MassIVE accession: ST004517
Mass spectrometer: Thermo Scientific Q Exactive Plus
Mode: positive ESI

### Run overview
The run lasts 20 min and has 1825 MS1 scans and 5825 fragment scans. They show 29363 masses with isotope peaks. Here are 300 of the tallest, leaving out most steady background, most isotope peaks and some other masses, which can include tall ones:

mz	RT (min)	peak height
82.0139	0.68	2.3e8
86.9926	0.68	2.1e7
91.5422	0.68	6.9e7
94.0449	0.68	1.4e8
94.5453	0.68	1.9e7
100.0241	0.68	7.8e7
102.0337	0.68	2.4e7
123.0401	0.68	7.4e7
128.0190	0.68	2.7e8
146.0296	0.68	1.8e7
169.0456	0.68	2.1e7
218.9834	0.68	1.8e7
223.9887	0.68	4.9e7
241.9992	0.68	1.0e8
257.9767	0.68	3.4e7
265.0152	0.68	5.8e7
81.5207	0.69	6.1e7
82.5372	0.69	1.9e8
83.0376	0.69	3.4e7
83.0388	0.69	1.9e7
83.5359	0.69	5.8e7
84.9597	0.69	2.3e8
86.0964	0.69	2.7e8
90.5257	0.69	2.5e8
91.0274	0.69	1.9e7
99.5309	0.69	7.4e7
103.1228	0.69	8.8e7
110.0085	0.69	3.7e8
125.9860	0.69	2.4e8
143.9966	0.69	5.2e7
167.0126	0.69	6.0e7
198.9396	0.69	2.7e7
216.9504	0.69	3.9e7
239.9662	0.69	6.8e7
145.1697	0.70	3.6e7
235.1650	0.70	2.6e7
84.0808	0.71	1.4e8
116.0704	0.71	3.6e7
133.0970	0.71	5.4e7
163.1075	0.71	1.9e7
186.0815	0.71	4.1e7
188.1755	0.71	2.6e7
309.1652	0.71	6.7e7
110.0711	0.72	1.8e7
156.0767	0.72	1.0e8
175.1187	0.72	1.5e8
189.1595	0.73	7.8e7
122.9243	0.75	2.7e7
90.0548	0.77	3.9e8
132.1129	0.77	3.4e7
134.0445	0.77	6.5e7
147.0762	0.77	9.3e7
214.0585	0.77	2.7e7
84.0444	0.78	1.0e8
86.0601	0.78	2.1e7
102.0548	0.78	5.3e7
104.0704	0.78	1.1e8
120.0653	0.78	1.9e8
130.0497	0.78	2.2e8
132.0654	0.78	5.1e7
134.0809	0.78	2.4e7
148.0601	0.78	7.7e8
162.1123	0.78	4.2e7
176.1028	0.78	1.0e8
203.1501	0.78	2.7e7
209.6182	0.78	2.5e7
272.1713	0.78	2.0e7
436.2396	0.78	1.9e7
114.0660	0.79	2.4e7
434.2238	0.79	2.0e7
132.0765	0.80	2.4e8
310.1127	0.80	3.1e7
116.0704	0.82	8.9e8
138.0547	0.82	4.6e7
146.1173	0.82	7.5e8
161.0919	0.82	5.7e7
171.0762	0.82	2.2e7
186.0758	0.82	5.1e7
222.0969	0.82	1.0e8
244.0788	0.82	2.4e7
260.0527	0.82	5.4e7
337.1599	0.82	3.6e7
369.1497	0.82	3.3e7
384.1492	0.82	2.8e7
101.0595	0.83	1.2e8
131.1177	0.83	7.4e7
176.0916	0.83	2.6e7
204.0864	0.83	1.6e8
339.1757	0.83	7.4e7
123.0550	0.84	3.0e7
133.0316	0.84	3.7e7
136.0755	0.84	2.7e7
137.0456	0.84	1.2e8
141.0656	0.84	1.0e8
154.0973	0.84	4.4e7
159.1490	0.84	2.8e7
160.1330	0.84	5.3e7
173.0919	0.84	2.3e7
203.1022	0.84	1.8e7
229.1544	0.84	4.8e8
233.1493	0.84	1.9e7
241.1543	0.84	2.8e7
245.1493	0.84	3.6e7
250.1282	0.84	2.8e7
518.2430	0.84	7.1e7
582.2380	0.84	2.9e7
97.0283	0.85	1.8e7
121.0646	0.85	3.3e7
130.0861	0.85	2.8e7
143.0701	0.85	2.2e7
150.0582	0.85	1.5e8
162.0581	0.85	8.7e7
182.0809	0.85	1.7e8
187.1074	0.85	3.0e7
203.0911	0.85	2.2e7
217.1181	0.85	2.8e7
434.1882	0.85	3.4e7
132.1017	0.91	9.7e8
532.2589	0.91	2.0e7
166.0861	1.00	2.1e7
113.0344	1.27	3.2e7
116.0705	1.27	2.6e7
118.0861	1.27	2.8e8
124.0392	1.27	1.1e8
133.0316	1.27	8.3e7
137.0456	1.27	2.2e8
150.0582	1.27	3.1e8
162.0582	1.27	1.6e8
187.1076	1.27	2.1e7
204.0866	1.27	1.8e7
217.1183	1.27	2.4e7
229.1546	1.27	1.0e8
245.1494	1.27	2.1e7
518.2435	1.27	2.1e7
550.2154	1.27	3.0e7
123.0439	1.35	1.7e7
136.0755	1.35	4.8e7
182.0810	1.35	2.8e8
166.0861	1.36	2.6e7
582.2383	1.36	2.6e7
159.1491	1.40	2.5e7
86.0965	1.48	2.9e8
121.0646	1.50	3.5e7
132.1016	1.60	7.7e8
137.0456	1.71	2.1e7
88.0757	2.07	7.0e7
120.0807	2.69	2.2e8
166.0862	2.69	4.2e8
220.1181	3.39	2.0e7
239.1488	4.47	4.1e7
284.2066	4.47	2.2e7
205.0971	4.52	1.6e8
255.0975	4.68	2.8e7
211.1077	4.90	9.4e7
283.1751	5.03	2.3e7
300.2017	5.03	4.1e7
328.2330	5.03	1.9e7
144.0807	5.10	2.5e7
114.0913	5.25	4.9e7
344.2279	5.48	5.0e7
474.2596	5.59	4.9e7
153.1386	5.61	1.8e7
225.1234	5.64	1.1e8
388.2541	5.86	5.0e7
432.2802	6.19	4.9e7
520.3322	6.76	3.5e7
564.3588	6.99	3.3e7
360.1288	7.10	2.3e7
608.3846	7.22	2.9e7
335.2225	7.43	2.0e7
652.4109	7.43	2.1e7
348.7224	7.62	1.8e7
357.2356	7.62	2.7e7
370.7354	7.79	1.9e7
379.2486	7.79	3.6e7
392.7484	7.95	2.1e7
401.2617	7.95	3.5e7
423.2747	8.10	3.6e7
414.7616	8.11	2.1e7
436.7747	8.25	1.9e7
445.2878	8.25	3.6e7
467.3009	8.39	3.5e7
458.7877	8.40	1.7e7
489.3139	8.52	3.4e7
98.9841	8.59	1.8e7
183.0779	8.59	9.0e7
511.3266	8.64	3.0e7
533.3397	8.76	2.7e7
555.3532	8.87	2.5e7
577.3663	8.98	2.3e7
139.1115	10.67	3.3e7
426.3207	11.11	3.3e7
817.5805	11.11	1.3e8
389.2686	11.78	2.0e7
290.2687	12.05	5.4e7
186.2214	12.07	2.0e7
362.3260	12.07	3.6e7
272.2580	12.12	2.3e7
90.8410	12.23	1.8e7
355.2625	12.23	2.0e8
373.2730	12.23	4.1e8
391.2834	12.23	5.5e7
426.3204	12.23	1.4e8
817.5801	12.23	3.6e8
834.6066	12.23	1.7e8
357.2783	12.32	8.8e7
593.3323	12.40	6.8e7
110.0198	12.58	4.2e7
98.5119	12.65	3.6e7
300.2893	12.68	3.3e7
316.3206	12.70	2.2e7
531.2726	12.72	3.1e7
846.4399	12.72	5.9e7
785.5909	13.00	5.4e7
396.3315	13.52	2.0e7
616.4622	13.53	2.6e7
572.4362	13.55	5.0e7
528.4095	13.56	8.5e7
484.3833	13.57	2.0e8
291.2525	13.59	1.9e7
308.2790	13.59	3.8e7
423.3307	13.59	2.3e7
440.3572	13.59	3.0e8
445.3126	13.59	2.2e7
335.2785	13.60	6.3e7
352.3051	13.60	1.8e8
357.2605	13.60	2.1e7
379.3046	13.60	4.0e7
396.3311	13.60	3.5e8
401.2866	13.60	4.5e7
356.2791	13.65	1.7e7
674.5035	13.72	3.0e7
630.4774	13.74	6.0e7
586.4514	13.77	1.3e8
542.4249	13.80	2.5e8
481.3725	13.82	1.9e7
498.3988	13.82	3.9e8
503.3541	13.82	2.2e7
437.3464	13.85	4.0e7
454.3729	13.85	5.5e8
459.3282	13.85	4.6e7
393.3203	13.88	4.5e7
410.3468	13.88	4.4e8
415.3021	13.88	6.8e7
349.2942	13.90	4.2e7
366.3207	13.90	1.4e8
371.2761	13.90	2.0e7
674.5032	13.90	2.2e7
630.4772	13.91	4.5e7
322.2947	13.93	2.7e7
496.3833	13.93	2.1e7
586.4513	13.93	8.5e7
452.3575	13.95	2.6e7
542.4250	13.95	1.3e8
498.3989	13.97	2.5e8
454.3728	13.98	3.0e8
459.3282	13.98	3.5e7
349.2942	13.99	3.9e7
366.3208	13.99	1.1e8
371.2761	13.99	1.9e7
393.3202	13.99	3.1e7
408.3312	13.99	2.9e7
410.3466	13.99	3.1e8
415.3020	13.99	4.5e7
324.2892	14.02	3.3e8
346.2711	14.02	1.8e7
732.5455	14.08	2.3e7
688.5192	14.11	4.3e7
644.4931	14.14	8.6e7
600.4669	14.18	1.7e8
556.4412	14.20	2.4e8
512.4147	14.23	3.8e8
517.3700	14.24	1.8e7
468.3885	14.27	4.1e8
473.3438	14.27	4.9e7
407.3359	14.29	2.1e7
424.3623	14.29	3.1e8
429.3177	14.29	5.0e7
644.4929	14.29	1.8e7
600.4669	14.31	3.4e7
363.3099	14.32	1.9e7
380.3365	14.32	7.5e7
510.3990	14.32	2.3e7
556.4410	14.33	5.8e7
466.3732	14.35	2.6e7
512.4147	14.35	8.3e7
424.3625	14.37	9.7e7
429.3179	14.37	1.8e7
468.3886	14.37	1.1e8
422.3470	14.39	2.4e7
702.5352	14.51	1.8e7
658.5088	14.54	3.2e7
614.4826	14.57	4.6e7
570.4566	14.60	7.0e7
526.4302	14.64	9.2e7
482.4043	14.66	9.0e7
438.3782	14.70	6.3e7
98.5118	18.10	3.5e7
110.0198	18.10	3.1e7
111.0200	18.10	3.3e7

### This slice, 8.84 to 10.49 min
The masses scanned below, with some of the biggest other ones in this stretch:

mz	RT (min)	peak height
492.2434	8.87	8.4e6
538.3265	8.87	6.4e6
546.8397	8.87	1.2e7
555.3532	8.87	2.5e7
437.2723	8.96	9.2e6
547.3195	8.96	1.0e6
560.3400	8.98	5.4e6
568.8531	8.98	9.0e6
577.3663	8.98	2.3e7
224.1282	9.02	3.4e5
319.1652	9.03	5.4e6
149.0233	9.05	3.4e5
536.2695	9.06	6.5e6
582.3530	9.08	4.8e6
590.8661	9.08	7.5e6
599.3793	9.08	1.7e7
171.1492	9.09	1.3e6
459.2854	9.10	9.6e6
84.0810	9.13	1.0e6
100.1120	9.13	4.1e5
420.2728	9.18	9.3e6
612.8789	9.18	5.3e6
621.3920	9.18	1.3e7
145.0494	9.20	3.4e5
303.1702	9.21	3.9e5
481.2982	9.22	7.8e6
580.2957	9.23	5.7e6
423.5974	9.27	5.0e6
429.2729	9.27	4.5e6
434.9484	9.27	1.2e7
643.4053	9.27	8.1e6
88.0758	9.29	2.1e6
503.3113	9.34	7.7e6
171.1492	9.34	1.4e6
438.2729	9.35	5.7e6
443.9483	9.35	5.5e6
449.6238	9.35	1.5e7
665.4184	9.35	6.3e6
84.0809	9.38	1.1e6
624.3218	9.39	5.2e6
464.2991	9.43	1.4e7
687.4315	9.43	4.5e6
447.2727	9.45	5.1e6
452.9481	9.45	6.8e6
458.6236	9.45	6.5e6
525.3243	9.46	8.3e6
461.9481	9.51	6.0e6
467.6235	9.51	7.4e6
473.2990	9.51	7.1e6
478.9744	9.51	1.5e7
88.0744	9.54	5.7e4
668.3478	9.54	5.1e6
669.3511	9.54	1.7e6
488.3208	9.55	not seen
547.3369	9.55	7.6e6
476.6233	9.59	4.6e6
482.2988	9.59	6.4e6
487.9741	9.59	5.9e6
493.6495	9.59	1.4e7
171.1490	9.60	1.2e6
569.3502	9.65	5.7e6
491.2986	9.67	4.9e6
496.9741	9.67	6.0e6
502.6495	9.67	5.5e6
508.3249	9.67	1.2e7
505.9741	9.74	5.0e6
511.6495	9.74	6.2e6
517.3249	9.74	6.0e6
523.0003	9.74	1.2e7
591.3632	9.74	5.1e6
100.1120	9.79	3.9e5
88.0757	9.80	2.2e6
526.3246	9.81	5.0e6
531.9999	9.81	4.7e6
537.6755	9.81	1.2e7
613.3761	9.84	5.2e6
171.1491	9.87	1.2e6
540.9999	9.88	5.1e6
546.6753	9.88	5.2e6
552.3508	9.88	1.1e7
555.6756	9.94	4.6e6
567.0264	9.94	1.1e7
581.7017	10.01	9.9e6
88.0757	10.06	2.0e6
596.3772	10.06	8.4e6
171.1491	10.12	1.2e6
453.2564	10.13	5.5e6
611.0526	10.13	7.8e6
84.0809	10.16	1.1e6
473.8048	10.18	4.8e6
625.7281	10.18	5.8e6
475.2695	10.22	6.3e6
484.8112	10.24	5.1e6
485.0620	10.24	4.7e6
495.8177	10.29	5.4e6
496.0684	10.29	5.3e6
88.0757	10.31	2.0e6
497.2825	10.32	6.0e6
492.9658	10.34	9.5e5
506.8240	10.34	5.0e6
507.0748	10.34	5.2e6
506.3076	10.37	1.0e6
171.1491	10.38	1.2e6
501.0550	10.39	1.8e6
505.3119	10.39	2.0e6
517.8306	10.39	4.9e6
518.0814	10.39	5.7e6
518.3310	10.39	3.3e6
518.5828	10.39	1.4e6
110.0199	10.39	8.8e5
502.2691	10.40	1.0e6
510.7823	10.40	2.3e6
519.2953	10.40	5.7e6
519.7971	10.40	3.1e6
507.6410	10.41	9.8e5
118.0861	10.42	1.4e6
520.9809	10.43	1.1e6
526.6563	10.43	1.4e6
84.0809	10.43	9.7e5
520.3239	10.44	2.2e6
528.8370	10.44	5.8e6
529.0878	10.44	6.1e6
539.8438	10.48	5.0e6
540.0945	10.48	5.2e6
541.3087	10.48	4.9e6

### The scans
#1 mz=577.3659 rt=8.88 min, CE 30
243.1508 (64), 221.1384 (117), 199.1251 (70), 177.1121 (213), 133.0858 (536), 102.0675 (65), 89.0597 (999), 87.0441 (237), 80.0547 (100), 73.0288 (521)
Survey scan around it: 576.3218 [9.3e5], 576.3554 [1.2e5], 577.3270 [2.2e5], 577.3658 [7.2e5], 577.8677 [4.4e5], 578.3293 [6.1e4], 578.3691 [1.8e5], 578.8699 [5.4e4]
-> Reads as multiply charged ion. This ion alone may not settle the call. (p = 0.90)

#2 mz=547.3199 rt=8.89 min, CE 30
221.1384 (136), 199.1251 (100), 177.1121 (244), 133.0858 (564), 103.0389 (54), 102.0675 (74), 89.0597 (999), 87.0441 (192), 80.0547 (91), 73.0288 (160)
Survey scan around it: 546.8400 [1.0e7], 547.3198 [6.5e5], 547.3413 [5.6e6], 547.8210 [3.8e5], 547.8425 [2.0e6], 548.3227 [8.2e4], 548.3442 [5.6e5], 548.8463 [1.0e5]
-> Fragments with one fitting formula: 103.0389 C4H7O3+, 89.0597 C4H9O2+, 87.0441 C4H7O2+, 73.0288 C3H5O2+. Possible markers: 89.0597 (polyethylene glycol unit). The spectrum may be mixed.

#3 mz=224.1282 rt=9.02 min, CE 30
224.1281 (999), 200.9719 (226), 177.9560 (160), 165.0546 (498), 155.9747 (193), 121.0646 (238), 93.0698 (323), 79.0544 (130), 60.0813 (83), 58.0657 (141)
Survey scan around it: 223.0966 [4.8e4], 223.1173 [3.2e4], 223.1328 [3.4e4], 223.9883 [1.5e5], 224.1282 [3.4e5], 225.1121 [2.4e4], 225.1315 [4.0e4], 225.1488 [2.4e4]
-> Composition C12H18NO3+; not identified further. (p = 1.00).
Assigned peaks:
  224.1281 C12H18NO3+ (precursor)
  165.0546 C9H9O3+ loss of C3H9N
  121.0646 C8H9O+ loss of C4H9NO2
  93.0698 C7H9+ loss of C5H9NO3
  79.0544 C6H7+ loss of C6H11NO3
  60.0813 C3H10N+ loss of C9H8O3
  58.0657 C3H8N+ loss of C9H10O3

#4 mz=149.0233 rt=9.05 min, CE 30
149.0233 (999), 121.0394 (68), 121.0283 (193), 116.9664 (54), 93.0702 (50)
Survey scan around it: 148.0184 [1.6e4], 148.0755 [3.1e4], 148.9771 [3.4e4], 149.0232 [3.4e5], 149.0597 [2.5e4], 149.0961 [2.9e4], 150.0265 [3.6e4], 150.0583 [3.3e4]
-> Composition C8H5O3+; not identified further. (p = 0.96).
Assigned peaks:
  149.0233 C8H5O3+ (precursor)
  121.0283 C7H5O2+ loss of CO

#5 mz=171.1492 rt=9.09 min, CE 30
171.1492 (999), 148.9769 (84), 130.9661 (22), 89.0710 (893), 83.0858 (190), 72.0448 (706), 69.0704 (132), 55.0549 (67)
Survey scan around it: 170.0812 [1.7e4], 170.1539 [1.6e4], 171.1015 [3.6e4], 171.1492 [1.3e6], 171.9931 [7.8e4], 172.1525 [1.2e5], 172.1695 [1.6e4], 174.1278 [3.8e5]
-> Likely formula C9H18N2O ([M+H]+, ion C9H19N2O+). (p = 0.89).
Structure candidates for C9H18N2O [M+H]+, most likely first:
  3-Cyclohexyl-1,1-dimethylurea, CN(C)C(=O)NC1CCCCC1 28%
  something else 72%
Assigned peaks:
  171.1492 C9H19N2O+ (precursor)
  89.0710 C3H9N2O+ loss of C6H10
  83.0858 C6H11+ loss of C3H8N2O
  72.0448 C3H6NO+ loss of C6H13N
  69.0704 C5H9+ loss of C4H10N2O
  55.0549 C4H7+ loss of C5H12N2O

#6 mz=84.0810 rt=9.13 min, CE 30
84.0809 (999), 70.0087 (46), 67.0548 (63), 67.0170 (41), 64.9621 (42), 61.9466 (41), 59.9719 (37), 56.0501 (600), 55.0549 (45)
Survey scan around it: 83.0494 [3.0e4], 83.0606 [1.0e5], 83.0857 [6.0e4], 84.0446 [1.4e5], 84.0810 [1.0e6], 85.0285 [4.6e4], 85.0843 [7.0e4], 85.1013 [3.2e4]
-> Composition C5H10N+; not identified further. (p = 1.00).
Structure candidates, most likely first:
  Prolinol, OCC1CCCN1 as [M+H-H2O]+ 21%
  piperidin-3-ol, OC1CCCNC1 as [M+H-H2O]+ 10%
  Tetrahydropyridine, C1=CNCCC1 as [M+H]+ 5%
  something else 64%
Assigned peaks:
  84.0809 C5H10N+ (precursor)
  67.0548 C5H7+ loss of NH3
  56.0501 C3H6N+ loss of C2H4
  55.0549 C4H7+ loss of CH3N

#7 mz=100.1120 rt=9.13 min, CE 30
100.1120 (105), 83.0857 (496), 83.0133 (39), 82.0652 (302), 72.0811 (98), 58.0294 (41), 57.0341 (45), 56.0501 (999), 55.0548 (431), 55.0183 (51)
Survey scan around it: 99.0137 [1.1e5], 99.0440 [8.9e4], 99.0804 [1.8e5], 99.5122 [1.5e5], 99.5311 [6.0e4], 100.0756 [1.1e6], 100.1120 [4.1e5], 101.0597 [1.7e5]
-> Likely formula C6H13N ([M+H]+, ion C6H14N+). (p = 0.99). Class: Organonitrogen compounds.
Structure candidates for C6H13N [M+H]+, most likely first:
  Cyclohexylamine, NC1CCCCC1 44%
  something else 56%
Assigned peaks:
  100.1120 C6H14N+ (precursor)
  83.0857 C6H11+ loss of NH3
  72.0811 C4H10N+ loss of C2H4
  56.0501 C3H6N+ loss of C3H8
  55.0548 C4H7+ loss of C2H7N

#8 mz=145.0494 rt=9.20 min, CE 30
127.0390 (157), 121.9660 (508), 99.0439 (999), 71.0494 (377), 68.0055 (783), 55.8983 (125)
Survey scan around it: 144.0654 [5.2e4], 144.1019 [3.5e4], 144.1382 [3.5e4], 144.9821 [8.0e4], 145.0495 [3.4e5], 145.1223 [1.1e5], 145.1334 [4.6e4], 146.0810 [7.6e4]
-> Composition C6H9O4+; not identified further. (p = 1.00).
Assigned peaks:
  127.0390 C6H7O3+ loss of H2O
  99.0439 C5H7O2+ loss of CH2O2
  71.0494 C4H7O+ loss of C2H2O3

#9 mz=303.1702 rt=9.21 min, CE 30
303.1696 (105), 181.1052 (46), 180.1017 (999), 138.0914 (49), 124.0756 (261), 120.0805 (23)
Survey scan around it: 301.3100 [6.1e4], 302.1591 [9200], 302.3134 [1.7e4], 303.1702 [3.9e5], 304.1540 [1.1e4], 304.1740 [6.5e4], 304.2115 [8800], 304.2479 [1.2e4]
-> Best ion formula, uncertain: C17H23N2O3+. (p = 0.53).
Assigned peaks:
  303.1696 C17H23N2O3+ (precursor)
  180.1017 C10H14NO2+ loss of C7H9NO
  138.0914 C8H12NO+ loss of C9H11NO2
  124.0756 C7H10NO+ loss of C10H13NO2

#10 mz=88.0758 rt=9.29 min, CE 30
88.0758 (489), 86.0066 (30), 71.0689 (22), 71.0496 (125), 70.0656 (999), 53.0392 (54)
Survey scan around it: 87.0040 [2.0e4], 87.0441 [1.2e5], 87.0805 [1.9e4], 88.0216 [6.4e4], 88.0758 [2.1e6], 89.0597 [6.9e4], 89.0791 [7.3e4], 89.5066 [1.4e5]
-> Likely formula C4H9NO ([M+H]+, ion C4H10NO+). (p = 0.95).
Structure candidates for C4H9NO [M+H]+, most likely first:
  3-iminobutan-2-ol, CC(=N)C(C)O 13%
  4-iminobutan-2-ol, CC(O)CC=N 8%
  4-iminobutan-1-ol, N=CCCCO 5%
  something else 74%
Assigned peaks:
  88.0758 C4H10NO+ (precursor)
  71.0496 C4H7O+ loss of NH3
  70.0656 C4H8N+ loss of H2O
  53.0392 C4H5+ loss of H2O + NH3

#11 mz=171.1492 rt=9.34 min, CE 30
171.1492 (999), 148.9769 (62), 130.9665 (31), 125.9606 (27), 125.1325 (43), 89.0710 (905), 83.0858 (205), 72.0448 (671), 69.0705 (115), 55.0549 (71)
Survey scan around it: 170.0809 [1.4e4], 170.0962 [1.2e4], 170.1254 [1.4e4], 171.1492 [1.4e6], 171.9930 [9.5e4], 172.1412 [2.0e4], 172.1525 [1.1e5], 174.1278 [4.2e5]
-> Likely formula C9H18N2O ([M+H]+, ion C9H19N2O+). (p = 0.90).
Structure candidates for C9H18N2O [M+H]+, most likely first:
  3-Cyclohexyl-1,1-dimethylurea, CN(C)C(=O)NC1CCCCC1 28%
  something else 72%
Assigned peaks:
  171.1492 C9H19N2O+ (precursor)
  89.0710 C3H9N2O+ loss of C6H10
  83.0858 C6H11+ loss of C3H8N2O
  72.0448 C3H6NO+ loss of C6H13N
  69.0705 C5H9+ loss of C4H10N2O
  55.0549 C4H7+ loss of C5H12N2O

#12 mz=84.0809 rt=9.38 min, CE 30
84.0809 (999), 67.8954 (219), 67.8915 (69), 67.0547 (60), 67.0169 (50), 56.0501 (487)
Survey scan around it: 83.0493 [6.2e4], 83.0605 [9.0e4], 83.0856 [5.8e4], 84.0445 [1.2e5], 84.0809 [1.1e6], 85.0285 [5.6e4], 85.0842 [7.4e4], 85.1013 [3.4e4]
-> Composition C5H10N+; not identified further. (p = 0.99).
Structure candidates, most likely first:
  Prolinol, OCC1CCCN1 as [M+H-H2O]+ 11%
  Tetrahydropyridine, C1=CNCCC1 as [M+H]+ 3%
  piperidin-4-ol, OC1CCNCC1 as [M+H-H2O]+ 3%
  something else 83%
Assigned peaks:
  84.0809 C5H10N+ (precursor)
  67.0547 C5H7+ loss of NH3
  56.0501 C3H6N+ loss of C2H4

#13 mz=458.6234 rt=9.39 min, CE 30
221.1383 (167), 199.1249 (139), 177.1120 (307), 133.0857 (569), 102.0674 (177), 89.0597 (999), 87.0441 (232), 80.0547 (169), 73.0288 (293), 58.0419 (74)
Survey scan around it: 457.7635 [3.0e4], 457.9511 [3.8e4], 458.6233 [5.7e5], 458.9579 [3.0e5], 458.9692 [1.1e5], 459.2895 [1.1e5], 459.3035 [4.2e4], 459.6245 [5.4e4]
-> Reads as multiply charged ion. This ion alone may not settle the call. (p = 0.90) The spectrum may be mixed.

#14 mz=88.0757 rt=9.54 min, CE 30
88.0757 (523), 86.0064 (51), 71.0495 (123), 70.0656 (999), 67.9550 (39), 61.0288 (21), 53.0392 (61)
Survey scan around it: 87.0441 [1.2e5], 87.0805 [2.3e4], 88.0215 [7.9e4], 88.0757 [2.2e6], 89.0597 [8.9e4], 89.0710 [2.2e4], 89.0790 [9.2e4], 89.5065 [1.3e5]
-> Likely formula C4H9NO ([M+H]+, ion C4H10NO+). (p = 0.95).
Structure candidates for C4H9NO [M+H]+, most likely first:
  3-iminobutan-2-ol, CC(=N)C(C)O 13%
  4-iminobutan-2-ol, CC(O)CC=N 8%
  4-iminobutan-1-ol, N=CCCCO 5%
  something else 74%
Assigned peaks:
  88.0757 C4H10NO+ (precursor)
  71.0495 C4H7O+ loss of NH3
  70.0656 C4H8N+ loss of H2O
  53.0392 C4H5+ loss of H2O + NH3

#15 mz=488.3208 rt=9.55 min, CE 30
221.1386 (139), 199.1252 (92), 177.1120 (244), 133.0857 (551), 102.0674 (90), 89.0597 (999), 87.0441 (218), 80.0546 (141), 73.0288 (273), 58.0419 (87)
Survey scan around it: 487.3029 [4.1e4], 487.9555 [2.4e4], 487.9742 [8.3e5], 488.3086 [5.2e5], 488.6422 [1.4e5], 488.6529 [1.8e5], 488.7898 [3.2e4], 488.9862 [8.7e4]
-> Fragments with one fitting formula: 89.0597 C4H9O2+, 87.0441 C4H7O2+, 73.0288 C3H5O2+. Possible markers: 89.0597 (polyethylene glycol unit). Ranked ion formulas (unconfirmed): C25H46NO8+, score 0.45.

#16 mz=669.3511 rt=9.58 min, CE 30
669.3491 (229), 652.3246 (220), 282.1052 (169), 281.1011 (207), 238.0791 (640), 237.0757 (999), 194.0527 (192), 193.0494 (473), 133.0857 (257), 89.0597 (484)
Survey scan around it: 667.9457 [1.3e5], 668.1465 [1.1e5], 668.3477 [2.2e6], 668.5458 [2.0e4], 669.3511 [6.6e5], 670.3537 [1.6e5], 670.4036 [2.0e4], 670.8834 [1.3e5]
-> Likely formula C30H50O15 ([M+NH4]+, ion C30H54NO15+). (p = 0.84) Class: Benzene and substituted derivatives. What was isolated is the M+1 isotope of that ion.

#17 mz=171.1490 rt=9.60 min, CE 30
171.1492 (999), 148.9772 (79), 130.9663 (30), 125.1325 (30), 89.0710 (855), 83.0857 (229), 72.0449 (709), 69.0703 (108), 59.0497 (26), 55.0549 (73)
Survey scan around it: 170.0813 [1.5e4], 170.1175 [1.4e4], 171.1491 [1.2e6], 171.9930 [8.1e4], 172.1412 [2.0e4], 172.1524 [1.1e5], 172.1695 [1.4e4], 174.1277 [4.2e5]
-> Likely formula C9H18N2O ([M+H]+, ion C9H19N2O+). (p = 0.89).
Structure candidates for C9H18N2O [M+H]+, most likely first:
  3-Cyclohexyl-1,1-dimethylurea, CN(C)C(=O)NC1CCCCC1 28%
  something else 72%
Assigned peaks:
  171.1492 C9H19N2O+ (precursor)
  89.0710 C3H9N2O+ loss of C6H10
  83.0857 C6H11+ loss of C3H8N2O
  72.0449 C3H6NO+ loss of C6H13N
  69.0703 C5H9+ loss of C4H10N2O
  55.0549 C4H7+ loss of C5H12N2O

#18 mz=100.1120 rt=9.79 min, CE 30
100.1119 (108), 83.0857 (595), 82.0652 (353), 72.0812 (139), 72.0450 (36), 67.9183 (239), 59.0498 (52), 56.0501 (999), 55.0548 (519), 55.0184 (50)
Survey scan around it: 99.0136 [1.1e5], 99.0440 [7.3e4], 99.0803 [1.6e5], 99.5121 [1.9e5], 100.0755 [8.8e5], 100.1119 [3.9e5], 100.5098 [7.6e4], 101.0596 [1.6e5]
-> Likely formula C6H13N ([M+H]+, ion C6H14N+). (p = 0.98).
Structure candidates for C6H13N [M+H]+, most likely first:
  Cyclohexylamine, NC1CCCCC1 44%
  something else 56%
Assigned peaks:
  100.1119 C6H14N+ (precursor)
  83.0857 C6H11+ loss of NH3
  72.0812 C4H10N+ loss of C2H4
  56.0501 C3H6N+ loss of C3H8
  55.0548 C4H7+ loss of C2H7N

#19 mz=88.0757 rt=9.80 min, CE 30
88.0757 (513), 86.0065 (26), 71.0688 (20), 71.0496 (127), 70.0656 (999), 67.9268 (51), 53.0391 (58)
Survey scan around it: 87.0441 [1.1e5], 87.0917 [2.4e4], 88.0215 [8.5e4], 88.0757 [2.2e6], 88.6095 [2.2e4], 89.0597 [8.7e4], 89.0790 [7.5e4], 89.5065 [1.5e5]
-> Likely formula C4H9NO ([M+H]+, ion C4H10NO+). (p = 0.95).
Structure candidates for C4H9NO [M+H]+, most likely first:
  3-iminobutan-2-ol, CC(=N)C(C)O 13%
  4-iminobutan-2-ol, CC(O)CC=N 8%
  4-iminobutan-1-ol, N=CCCCO 5%
  something else 74%
Assigned peaks:
  88.0757 C4H10NO+ (precursor)
  71.0496 C4H7O+ loss of NH3
  70.0656 C4H8N+ loss of H2O
  53.0391 C4H5+ loss of H2O + NH3

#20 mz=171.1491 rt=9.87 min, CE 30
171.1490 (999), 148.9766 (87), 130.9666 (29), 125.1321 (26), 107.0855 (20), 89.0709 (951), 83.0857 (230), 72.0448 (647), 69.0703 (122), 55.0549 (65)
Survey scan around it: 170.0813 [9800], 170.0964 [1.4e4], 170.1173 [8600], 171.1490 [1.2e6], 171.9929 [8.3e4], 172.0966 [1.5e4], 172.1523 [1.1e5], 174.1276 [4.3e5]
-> Likely formula C9H18N2O ([M+H]+, ion C9H19N2O+). (p = 0.90).
Structure candidates for C9H18N2O [M+H]+, most likely first:
  3-Cyclohexyl-1,1-dimethylurea, CN(C)C(=O)NC1CCCCC1 28%
  something else 72%
Assigned peaks:
  171.1490 C9H19N2O+ (precursor)
  89.0709 C3H9N2O+ loss of C6H10
  83.0857 C6H11+ loss of C3H8N2O
  72.0448 C3H6NO+ loss of C6H13N
  69.0703 C5H9+ loss of C4H10N2O
  55.0549 C4H7+ loss of C5H12N2O

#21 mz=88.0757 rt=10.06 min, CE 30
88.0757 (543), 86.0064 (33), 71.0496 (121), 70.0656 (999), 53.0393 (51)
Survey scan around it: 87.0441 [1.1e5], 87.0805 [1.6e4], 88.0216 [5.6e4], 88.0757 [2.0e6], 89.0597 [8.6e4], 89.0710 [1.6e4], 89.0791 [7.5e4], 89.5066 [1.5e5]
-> Likely formula C4H9NO ([M+H]+, ion C4H10NO+). (p = 0.95).
Structure candidates for C4H9NO [M+H]+, most likely first:
  3-iminobutan-2-ol, CC(=N)C(C)O 13%
  4-iminobutan-2-ol, CC(O)CC=N 8%
  4-iminobutan-1-ol, N=CCCCO 5%
  something else 74%
Assigned peaks:
  88.0757 C4H10NO+ (precursor)
  71.0496 C4H7O+ loss of NH3
  70.0656 C4H8N+ loss of H2O
  53.0393 C4H5+ loss of H2O + NH3

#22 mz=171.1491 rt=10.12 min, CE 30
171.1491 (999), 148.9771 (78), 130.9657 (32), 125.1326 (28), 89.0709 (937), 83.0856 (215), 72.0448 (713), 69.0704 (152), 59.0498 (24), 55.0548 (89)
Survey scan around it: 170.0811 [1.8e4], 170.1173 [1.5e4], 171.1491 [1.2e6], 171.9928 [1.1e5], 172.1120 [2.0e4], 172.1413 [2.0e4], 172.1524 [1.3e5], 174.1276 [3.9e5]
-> Likely formula C9H18N2O ([M+H]+, ion C9H19N2O+). (p = 0.89).
Structure candidates for C9H18N2O [M+H]+, most likely first:
  3-Cyclohexyl-1,1-dimethylurea, CN(C)C(=O)NC1CCCCC1 28%
  something else 72%
Assigned peaks:
  171.1491 C9H19N2O+ (precursor)
  89.0709 C3H9N2O+ loss of C6H10
  83.0856 C6H11+ loss of C3H8N2O
  72.0448 C3H6NO+ loss of C6H13N
  69.0704 C5H9+ loss of C4H10N2O
  55.0548 C4H7+ loss of C5H12N2O

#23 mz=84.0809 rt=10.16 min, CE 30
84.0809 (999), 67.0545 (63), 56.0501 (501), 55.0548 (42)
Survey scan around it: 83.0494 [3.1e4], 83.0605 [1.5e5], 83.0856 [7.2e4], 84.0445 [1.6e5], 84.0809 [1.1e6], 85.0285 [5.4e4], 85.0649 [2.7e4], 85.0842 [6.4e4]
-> Composition C5H10N+; not identified further. (p = 1.00).
Structure candidates, most likely first:
  Prolinol, OCC1CCCN1 as [M+H-H2O]+ 21%
  piperidin-3-ol, OC1CCCNC1 as [M+H-H2O]+ 10%
  Tetrahydropyridine, C1=CNCCC1 as [M+H]+ 5%
  something else 64%
Assigned peaks:
  84.0809 C5H10N+ (precursor)
  67.0545 C5H7+ loss of NH3
  56.0501 C3H6N+ loss of C2H4
  55.0548 C4H7+ loss of CH3N

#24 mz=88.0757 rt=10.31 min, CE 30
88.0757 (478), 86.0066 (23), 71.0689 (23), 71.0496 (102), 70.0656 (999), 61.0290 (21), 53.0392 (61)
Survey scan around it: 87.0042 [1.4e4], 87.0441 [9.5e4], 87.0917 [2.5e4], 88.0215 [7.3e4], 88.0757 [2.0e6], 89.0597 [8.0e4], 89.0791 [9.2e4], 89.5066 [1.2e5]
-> Likely formula C4H9NO ([M+H]+, ion C4H10NO+). (p = 0.95).
Structure candidates for C4H9NO [M+H]+, most likely first:
  3-iminobutan-2-ol, CC(=N)C(C)O 13%
  4-iminobutan-2-ol, CC(O)CC=N 8%
  4-iminobutan-1-ol, N=CCCCO 5%
  something else 74%
Assigned peaks:
  88.0757 C4H10NO+ (precursor)
  71.0496 C4H7O+ loss of NH3
  70.0656 C4H8N+ loss of H2O
  53.0392 C4H5+ loss of H2O + NH3

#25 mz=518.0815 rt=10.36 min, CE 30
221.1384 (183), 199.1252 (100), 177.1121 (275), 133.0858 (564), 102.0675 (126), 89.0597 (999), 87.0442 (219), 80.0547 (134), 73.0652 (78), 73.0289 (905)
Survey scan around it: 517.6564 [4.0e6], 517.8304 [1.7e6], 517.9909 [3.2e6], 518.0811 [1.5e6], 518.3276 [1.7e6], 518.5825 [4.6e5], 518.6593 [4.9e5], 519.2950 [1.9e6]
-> Fragments with one fitting formula: 89.0597 C4H9O2+, 87.0442 C4H7O2+, 73.0652 C4H9O+, 73.0289 C3H5O2+. Possible markers: 89.0597 (polyethylene glycol unit). Ranked ion formulas (unconfirmed): C16H26NO14P2+, score 0.46. The spectrum may be mixed.

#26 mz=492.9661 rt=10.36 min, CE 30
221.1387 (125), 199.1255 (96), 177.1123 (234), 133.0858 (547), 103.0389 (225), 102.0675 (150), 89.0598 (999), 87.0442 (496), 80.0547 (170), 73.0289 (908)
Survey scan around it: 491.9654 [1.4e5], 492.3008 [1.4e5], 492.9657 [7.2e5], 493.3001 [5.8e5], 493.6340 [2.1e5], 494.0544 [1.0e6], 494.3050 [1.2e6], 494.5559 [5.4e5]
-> Fragments with one fitting formula: 103.0389 C4H7O3+, 89.0598 C4H9O2+, 87.0442 C4H7O2+, 73.0289 C3H5O2+. Possible markers: 89.0598 (polyethylene glycol unit). The spectrum may be mixed.

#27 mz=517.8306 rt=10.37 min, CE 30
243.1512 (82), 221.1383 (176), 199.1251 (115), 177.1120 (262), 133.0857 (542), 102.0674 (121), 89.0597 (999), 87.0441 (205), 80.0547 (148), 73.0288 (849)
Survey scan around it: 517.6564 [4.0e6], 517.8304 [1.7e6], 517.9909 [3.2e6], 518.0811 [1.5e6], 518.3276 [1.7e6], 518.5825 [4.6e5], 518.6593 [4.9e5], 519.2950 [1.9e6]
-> Reads as multiply charged ion. This ion alone may not settle the call. (p = 0.90) The spectrum may be mixed.

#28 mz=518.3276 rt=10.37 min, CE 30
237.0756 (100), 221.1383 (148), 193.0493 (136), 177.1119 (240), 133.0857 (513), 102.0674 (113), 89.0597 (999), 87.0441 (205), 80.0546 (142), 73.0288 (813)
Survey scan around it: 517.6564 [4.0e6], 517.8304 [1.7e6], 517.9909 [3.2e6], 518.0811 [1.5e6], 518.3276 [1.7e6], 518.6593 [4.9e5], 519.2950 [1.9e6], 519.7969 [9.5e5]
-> Fragments with one fitting formula: 89.0597 C4H9O2+, 87.0441 C4H7O2+, 73.0288 C3H5O2+. Possible markers: 89.0597 (polyethylene glycol unit). The spectrum may be mixed.

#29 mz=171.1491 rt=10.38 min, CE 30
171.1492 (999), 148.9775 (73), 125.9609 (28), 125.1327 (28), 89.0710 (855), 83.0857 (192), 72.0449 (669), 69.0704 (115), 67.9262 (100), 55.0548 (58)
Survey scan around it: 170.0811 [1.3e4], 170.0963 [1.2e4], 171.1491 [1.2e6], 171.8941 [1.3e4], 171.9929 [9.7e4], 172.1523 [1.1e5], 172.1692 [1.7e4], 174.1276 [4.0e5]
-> Likely formula C9H18N2O ([M+H]+, ion C9H19N2O+). (p = 0.89).
Structure candidates for C9H18N2O [M+H]+, most likely first:
  3-Cyclohexyl-1,1-dimethylurea, CN(C)C(=O)NC1CCCCC1 28%
  something else 72%
Assigned peaks:
  171.1492 C9H19N2O+ (precursor)
  89.0710 C3H9N2O+ loss of C6H10
  83.0857 C6H11+ loss of C3H8N2O
  72.0449 C3H6NO+ loss of C6H13N
  69.0704 C5H9+ loss of C4H10N2O
  55.0548 C4H7+ loss of C5H12N2O

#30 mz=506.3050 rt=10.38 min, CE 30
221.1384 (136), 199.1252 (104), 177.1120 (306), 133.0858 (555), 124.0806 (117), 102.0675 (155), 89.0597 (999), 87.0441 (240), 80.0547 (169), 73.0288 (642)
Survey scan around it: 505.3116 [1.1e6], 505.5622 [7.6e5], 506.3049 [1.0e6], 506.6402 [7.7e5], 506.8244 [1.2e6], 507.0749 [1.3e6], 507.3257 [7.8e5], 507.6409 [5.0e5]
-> Best ion formula, uncertain: C23H44N3O9+. A better scan would help confirm this. (p = 0.71) The spectrum may be mixed.
Assigned peaks:
  221.1384 C10H21O5+
  177.1120 C8H17O4+
  89.0597 C4H9O2+
  87.0441 C4H7O2+
  73.0288 C3H5O2+

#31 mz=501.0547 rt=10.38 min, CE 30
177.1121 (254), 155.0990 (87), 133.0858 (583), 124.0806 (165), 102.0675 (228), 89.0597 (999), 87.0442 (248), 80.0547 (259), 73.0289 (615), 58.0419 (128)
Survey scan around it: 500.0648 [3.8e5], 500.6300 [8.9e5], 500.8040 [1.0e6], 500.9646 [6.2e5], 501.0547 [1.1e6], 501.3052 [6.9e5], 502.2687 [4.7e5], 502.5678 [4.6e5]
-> Fragments with one fitting formula: 89.0597 C4H9O2+, 87.0442 C4H7O2+, 73.0289 C3H5O2+. Possible markers: 89.0597 (polyethylene glycol unit). Ranked ion formulas (unconfirmed): C16H23O14P2+, score 0.34. The spectrum may be mixed.

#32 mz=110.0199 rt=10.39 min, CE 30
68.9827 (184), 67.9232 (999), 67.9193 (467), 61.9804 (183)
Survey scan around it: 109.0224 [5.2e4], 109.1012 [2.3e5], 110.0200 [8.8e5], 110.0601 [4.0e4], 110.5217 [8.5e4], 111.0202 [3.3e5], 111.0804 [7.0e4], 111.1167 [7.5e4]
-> Reads as inorganic or metal-containing ion. (p = 0.65)

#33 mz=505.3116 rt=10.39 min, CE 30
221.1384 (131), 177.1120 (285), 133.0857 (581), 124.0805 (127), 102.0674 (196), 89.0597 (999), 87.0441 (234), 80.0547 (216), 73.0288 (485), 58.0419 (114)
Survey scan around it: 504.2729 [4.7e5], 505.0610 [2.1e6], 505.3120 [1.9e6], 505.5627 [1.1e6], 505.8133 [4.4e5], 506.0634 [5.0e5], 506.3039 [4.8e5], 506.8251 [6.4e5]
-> Fragments with one fitting formula: 89.0597 C4H9O2+, 87.0441 C4H7O2+, 73.0288 C3H5O2+. Possible markers: 89.0597 (polyethylene glycol unit). The spectrum may be mixed.

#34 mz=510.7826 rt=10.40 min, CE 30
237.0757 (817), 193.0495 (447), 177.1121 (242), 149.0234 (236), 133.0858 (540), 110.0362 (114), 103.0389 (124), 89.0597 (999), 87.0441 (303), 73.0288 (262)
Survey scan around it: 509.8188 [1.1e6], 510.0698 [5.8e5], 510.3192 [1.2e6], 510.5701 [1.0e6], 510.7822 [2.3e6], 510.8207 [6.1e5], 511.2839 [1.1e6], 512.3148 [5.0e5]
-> Fragments with one fitting formula: 103.0389 C4H7O3+, 89.0597 C4H9O2+, 87.0441 C4H7O2+, 73.0288 C3H5O2+. Possible markers: 89.0597 (polyethylene glycol unit). The spectrum may be mixed.

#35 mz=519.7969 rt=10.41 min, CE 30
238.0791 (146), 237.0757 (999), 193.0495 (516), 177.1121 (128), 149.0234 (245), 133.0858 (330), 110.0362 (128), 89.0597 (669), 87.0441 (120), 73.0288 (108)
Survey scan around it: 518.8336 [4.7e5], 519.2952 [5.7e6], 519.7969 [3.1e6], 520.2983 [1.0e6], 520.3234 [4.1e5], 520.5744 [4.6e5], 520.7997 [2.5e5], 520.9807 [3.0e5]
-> Fragments with one fitting formula: 89.0597 C4H9O2+, 87.0441 C4H7O2+, 73.0288 C3H5O2+. Possible markers: 89.0597 (polyethylene glycol unit). The spectrum may be mixed.

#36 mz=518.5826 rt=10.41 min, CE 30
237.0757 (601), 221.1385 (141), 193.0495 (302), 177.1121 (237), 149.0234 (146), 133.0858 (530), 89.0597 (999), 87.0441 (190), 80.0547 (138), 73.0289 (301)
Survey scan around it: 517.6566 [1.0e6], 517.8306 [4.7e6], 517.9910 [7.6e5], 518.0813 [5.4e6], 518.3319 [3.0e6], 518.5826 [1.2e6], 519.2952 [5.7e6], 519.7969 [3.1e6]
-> Fragments with one fitting formula: 89.0597 C4H9O2+, 87.0441 C4H7O2+, 73.0289 C3H5O2+. Possible markers: 89.0597 (polyethylene glycol unit). The spectrum may be mixed.

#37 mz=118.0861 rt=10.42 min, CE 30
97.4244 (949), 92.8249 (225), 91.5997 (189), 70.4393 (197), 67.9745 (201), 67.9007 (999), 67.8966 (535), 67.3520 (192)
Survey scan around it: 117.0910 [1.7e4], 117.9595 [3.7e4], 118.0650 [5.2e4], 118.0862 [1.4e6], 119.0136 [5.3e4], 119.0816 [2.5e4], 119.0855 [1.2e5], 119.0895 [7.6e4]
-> Composition C5H12NO2+; not identified further. Much of the strong signal is not assigned to this ion.

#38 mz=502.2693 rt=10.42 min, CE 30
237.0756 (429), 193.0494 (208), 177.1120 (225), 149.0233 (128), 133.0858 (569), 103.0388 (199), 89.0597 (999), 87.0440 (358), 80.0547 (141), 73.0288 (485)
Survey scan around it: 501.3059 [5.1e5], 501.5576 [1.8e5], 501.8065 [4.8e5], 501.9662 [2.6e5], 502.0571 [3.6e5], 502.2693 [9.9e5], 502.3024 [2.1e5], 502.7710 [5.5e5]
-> Fragments with one fitting formula: 103.0388 C4H7O3+, 89.0597 C4H9O2+, 87.0440 C4H7O2+, 73.0288 C3H5O2+. Possible markers: 89.0597 (polyethylene glycol unit). The spectrum may be mixed.

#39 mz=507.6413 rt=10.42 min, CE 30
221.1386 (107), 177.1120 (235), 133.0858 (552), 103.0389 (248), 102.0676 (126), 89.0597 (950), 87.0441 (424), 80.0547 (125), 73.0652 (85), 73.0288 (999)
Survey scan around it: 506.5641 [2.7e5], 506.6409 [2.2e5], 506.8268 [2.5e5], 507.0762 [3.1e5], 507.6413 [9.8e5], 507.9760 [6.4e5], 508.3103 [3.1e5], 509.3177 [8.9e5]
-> Fragments with one fitting formula: 103.0389 C4H7O3+, 89.0597 C4H9O2+, 87.0441 C4H7O2+, 73.0652 C4H9O+, 73.0288 C3H5O2+. Possible markers: 89.0597 (polyethylene glycol unit). The spectrum may be mixed.

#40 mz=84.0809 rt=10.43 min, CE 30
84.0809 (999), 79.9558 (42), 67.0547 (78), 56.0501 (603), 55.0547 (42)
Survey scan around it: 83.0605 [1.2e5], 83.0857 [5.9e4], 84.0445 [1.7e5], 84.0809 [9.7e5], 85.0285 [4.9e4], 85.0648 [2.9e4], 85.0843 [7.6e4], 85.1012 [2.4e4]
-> Composition C5H10N+; not identified further. (p = 1.00).
Structure candidates, most likely first:
  Prolinol, OCC1CCCN1 as [M+H-H2O]+ 21%
  piperidin-3-ol, OC1CCCNC1 as [M+H-H2O]+ 10%
  Tetrahydropyridine, C1=CNCCC1 as [M+H]+ 5%
  something else 64%
Assigned peaks:
  84.0809 C5H10N+ (precursor)
  67.0547 C5H7+ loss of NH3
  56.0501 C3H6N+ loss of C2H4
  55.0547 C4H7+ loss of CH3N

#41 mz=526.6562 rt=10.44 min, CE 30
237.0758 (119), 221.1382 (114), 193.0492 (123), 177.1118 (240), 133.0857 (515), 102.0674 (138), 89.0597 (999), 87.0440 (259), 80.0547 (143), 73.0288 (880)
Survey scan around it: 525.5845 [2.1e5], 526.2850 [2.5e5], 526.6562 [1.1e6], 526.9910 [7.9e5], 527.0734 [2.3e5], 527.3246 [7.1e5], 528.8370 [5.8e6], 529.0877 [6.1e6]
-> Fragments with one fitting formula: 89.0597 C4H9O2+, 87.0440 C4H7O2+, 73.0288 C3H5O2+. Possible markers: 89.0597 (polyethylene glycol unit). The spectrum may be mixed.

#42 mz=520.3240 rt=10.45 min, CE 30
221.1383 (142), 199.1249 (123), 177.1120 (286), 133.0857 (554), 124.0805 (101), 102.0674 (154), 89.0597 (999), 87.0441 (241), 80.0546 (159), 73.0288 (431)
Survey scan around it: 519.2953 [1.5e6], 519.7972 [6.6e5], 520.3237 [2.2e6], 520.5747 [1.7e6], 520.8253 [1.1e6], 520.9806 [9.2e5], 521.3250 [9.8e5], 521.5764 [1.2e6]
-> Fragments with one fitting formula: 89.0597 C4H9O2+, 87.0441 C4H7O2+, 73.0288 C3H5O2+. Possible markers: 89.0597 (polyethylene glycol unit). The spectrum may be mixed.

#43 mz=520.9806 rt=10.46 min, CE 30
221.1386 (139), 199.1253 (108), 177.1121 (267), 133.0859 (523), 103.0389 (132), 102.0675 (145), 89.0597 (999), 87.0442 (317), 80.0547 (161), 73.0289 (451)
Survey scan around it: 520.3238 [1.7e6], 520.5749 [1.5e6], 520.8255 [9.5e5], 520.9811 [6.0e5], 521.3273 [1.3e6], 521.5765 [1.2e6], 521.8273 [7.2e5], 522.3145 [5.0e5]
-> Fragments with one fitting formula: 103.0389 C4H7O3+, 89.0597 C4H9O2+, 87.0442 C4H7O2+, 73.0289 C3H5O2+. Possible markers: 89.0597 (polyethylene glycol unit). The spectrum may be mixed.

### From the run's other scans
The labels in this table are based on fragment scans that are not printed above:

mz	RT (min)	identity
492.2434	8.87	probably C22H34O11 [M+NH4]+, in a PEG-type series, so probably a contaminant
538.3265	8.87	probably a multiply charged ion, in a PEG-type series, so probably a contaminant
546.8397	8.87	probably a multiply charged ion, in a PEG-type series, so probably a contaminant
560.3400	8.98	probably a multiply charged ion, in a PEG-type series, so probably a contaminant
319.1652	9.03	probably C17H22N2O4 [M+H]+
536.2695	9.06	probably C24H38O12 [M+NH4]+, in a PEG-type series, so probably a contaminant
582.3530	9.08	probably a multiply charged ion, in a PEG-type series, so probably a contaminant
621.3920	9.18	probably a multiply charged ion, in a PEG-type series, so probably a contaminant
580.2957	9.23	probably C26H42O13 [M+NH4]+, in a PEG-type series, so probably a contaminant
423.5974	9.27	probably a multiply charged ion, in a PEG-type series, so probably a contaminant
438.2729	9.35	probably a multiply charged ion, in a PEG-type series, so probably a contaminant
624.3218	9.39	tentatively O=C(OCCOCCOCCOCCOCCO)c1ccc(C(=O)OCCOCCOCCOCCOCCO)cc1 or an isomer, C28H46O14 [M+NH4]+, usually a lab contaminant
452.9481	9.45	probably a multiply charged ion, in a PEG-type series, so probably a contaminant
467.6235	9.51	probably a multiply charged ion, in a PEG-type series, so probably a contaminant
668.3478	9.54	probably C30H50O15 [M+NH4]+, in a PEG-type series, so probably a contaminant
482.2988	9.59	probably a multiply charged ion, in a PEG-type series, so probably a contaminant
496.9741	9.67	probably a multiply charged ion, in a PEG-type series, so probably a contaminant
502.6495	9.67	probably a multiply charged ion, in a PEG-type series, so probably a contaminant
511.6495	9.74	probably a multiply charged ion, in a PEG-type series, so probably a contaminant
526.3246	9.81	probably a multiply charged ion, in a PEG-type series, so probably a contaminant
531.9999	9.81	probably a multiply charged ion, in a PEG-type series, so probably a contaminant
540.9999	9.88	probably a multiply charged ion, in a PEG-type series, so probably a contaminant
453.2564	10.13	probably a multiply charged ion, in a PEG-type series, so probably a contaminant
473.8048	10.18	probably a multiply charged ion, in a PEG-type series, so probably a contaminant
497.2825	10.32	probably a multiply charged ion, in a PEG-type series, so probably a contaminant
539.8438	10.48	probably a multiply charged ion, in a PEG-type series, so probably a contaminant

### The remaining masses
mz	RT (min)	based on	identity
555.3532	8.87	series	likely an ethoxylated polymer, in a series 44.026 Da apart in neutral mass
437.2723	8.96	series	likely an ethoxylated polymer, in a series 44.026 Da apart in neutral mass
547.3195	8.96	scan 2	unassigned
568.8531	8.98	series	likely an ethoxylated polymer, in a series 44.026 Da apart in neutral mass
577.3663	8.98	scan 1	probably a multiply charged ion, in a PEG-type series, so probably a contaminant
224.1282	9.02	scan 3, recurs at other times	C12H18NO3+ (perhaps background, or a peak's tail)
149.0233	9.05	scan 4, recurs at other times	C8H5O3+ (perhaps background, or a peak's tail)
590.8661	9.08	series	likely an ethoxylated polymer, in a series 44.026 Da apart in neutral mass
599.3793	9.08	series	likely an ethoxylated polymer, in a series 44.026 Da apart in neutral mass
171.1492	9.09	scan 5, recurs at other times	probably C9H18N2O [M+H]+ (perhaps background, or a peak's tail)
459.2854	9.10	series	likely an ethoxylated polymer, in a series 44.026 Da apart in neutral mass
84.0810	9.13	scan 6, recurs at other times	C5H10N+ (perhaps background, or a peak's tail)
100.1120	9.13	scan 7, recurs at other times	probably C6H13N [M+H]+ (perhaps background, or a peak's tail)
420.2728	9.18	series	likely an ethoxylated polymer, in a series 44.026 Da apart in neutral mass
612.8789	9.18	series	likely an ethoxylated polymer, in a series 44.026 Da apart in neutral mass
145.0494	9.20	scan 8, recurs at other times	C6H9O4+ (perhaps background, or a peak's tail)
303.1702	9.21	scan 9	tentatively C17H23N2O3+
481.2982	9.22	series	likely an ethoxylated polymer, in a series 44.026 Da apart in neutral mass
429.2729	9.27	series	likely an ethoxylated polymer, in a series 44.026 Da apart in neutral mass
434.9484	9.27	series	likely an ethoxylated polymer, in a series 44.026 Da apart in neutral mass
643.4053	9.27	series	likely an ethoxylated polymer, in a series 44.026 Da apart in neutral mass
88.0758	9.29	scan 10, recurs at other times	probably C4H9NO [M+H]+ (perhaps background, or a peak's tail)
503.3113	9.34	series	likely an ethoxylated polymer, in a series 44.026 Da apart in neutral mass
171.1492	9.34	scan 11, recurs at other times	probably C9H18N2O [M+H]+ (perhaps background, or a peak's tail)
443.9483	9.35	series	likely an ethoxylated polymer, in a series 44.026 Da apart in neutral mass
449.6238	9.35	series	likely an ethoxylated polymer, in a series 44.026 Da apart in neutral mass
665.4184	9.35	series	likely an ethoxylated polymer, in a series 44.026 Da apart in neutral mass
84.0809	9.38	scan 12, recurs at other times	C5H10N+ (perhaps background, or a peak's tail)
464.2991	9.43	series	likely an ethoxylated polymer, in a series 44.026 Da apart in neutral mass
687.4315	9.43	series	likely an ethoxylated polymer, in a series 44.026 Da apart in neutral mass
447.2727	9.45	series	likely an ethoxylated polymer, in a series 44.026 Da apart in neutral mass
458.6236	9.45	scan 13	probably a multiply charged ion, in a PEG-type series, so probably a contaminant
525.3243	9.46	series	likely an ethoxylated polymer, in a series 44.026 Da apart in neutral mass
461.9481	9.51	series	likely an ethoxylated polymer, in a series 44.026 Da apart in neutral mass
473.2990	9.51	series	likely an ethoxylated polymer, in a series 44.026 Da apart in neutral mass
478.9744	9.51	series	likely an ethoxylated polymer, in a series 44.026 Da apart in neutral mass
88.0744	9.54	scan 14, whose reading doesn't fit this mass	unassigned
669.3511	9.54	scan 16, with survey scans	probably an isotope peak of 668.3478
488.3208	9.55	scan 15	unassigned
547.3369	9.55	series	likely an ethoxylated polymer, in a series 44.026 Da apart in neutral mass
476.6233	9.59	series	likely an ethoxylated polymer, in a series 44.026 Da apart in neutral mass
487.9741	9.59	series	likely an ethoxylated polymer, in a series 44.026 Da apart in neutral mass
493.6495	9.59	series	likely an ethoxylated polymer, in a series 44.026 Da apart in neutral mass
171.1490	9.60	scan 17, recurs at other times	probably C9H18N2O [M+H]+ (perhaps background, or a peak's tail)
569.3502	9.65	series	likely an ethoxylated polymer, in a series 44.026 Da apart in neutral mass
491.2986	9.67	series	likely an ethoxylated polymer, in a series 44.026 Da apart in neutral mass
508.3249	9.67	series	likely an ethoxylated polymer, in a series 44.026 Da apart in neutral mass
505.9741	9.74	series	likely an ethoxylated polymer, in a series 44.026 Da apart in neutral mass
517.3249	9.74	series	likely an ethoxylated polymer, in a series 44.026 Da apart in neutral mass
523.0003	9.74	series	likely an ethoxylated polymer, in a series 44.026 Da apart in neutral mass
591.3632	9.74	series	likely an ethoxylated polymer, in a series 44.026 Da apart in neutral mass
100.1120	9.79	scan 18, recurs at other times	probably C6H13N [M+H]+ (perhaps background, or a peak's tail)
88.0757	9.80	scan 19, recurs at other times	probably C4H9NO [M+H]+ (perhaps background, or a peak's tail)
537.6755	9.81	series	likely an ethoxylated polymer, in a series 44.026 Da apart in neutral mass
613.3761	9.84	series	likely an ethoxylated polymer, in a series 44.026 Da apart in neutral mass
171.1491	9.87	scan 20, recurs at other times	probably C9H18N2O [M+H]+ (perhaps background, or a peak's tail)
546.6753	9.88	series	likely an ethoxylated polymer, in a series 44.026 Da apart in neutral mass
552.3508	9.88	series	likely an ethoxylated polymer, in a series 44.026 Da apart in neutral mass
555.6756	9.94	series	likely an ethoxylated polymer, in a series 44.026 Da apart in neutral mass
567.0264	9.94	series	likely an ethoxylated polymer, in a series 44.026 Da apart in neutral mass
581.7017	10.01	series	likely an ethoxylated polymer, in a series 44.026 Da apart in neutral mass
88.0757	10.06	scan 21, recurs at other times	probably C4H9NO [M+H]+ (perhaps background, or a peak's tail)
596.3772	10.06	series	likely an ethoxylated polymer, in a series 44.026 Da apart in neutral mass
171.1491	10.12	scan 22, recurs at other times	probably C9H18N2O [M+H]+ (perhaps background, or a peak's tail)
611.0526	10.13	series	likely an ethoxylated polymer, in a series 44.026 Da apart in neutral mass
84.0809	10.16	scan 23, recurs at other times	C5H10N+ (perhaps background, or a peak's tail)
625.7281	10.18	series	likely an ethoxylated polymer, in a series 44.026 Da apart in neutral mass
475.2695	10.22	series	likely an ethoxylated polymer, in a series 44.026 Da apart in neutral mass
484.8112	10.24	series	likely an ethoxylated polymer, in a series 44.026 Da apart in neutral mass
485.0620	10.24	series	likely an ethoxylated polymer, in a series 44.026 Da apart in neutral mass
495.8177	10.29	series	likely an ethoxylated polymer, in a series 44.026 Da apart in neutral mass
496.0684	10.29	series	likely an ethoxylated polymer, in a series 44.026 Da apart in neutral mass
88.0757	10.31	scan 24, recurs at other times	probably C4H9NO [M+H]+ (perhaps background, or a peak's tail)
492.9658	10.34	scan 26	unassigned
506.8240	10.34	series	likely an ethoxylated polymer, in a series 44.026 Da apart in neutral mass
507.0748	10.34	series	likely an ethoxylated polymer, in a series 44.026 Da apart in neutral mass
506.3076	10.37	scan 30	tentatively C23H44N3O9+ (the spectrum may be mixed)
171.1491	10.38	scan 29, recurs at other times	probably C9H18N2O [M+H]+ (perhaps background, or a peak's tail)
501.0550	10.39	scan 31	unassigned
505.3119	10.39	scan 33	unassigned
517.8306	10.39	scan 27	probably a multiply charged ion, in a PEG-type series, so probably a contaminant
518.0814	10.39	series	likely an ethoxylated polymer, in a series 44.026 Da apart in neutral mass
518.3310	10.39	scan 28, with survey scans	probably an isotope peak of 517.8306
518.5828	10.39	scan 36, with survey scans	probably an isotope peak of 518.0814
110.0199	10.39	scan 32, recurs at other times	probably an inorganic or metal-containing ion (perhaps background, or a peak's tail)
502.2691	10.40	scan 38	unassigned
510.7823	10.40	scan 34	unassigned
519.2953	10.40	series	likely an ethoxylated polymer, in a series 44.026 Da apart in neutral mass
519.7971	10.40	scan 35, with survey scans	probably an isotope peak of 519.2953
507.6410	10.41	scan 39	unassigned
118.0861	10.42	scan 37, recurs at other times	probably C5H12NO2+ (the spectrum may be mixed) (perhaps background, or a peak's tail)
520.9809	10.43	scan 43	unassigned
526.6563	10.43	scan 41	unassigned
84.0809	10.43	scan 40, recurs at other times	C5H10N+ (perhaps background, or a peak's tail)
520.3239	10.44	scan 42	unassigned
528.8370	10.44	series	likely an ethoxylated polymer, in a series 44.026 Da apart in neutral mass
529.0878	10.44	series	likely an ethoxylated polymer, in a series 44.026 Da apart in neutral mass
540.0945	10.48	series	likely an ethoxylated polymer, in a series 44.026 Da apart in neutral mass
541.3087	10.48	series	likely an ethoxylated polymer, in a series 44.026 Da apart in neutral mass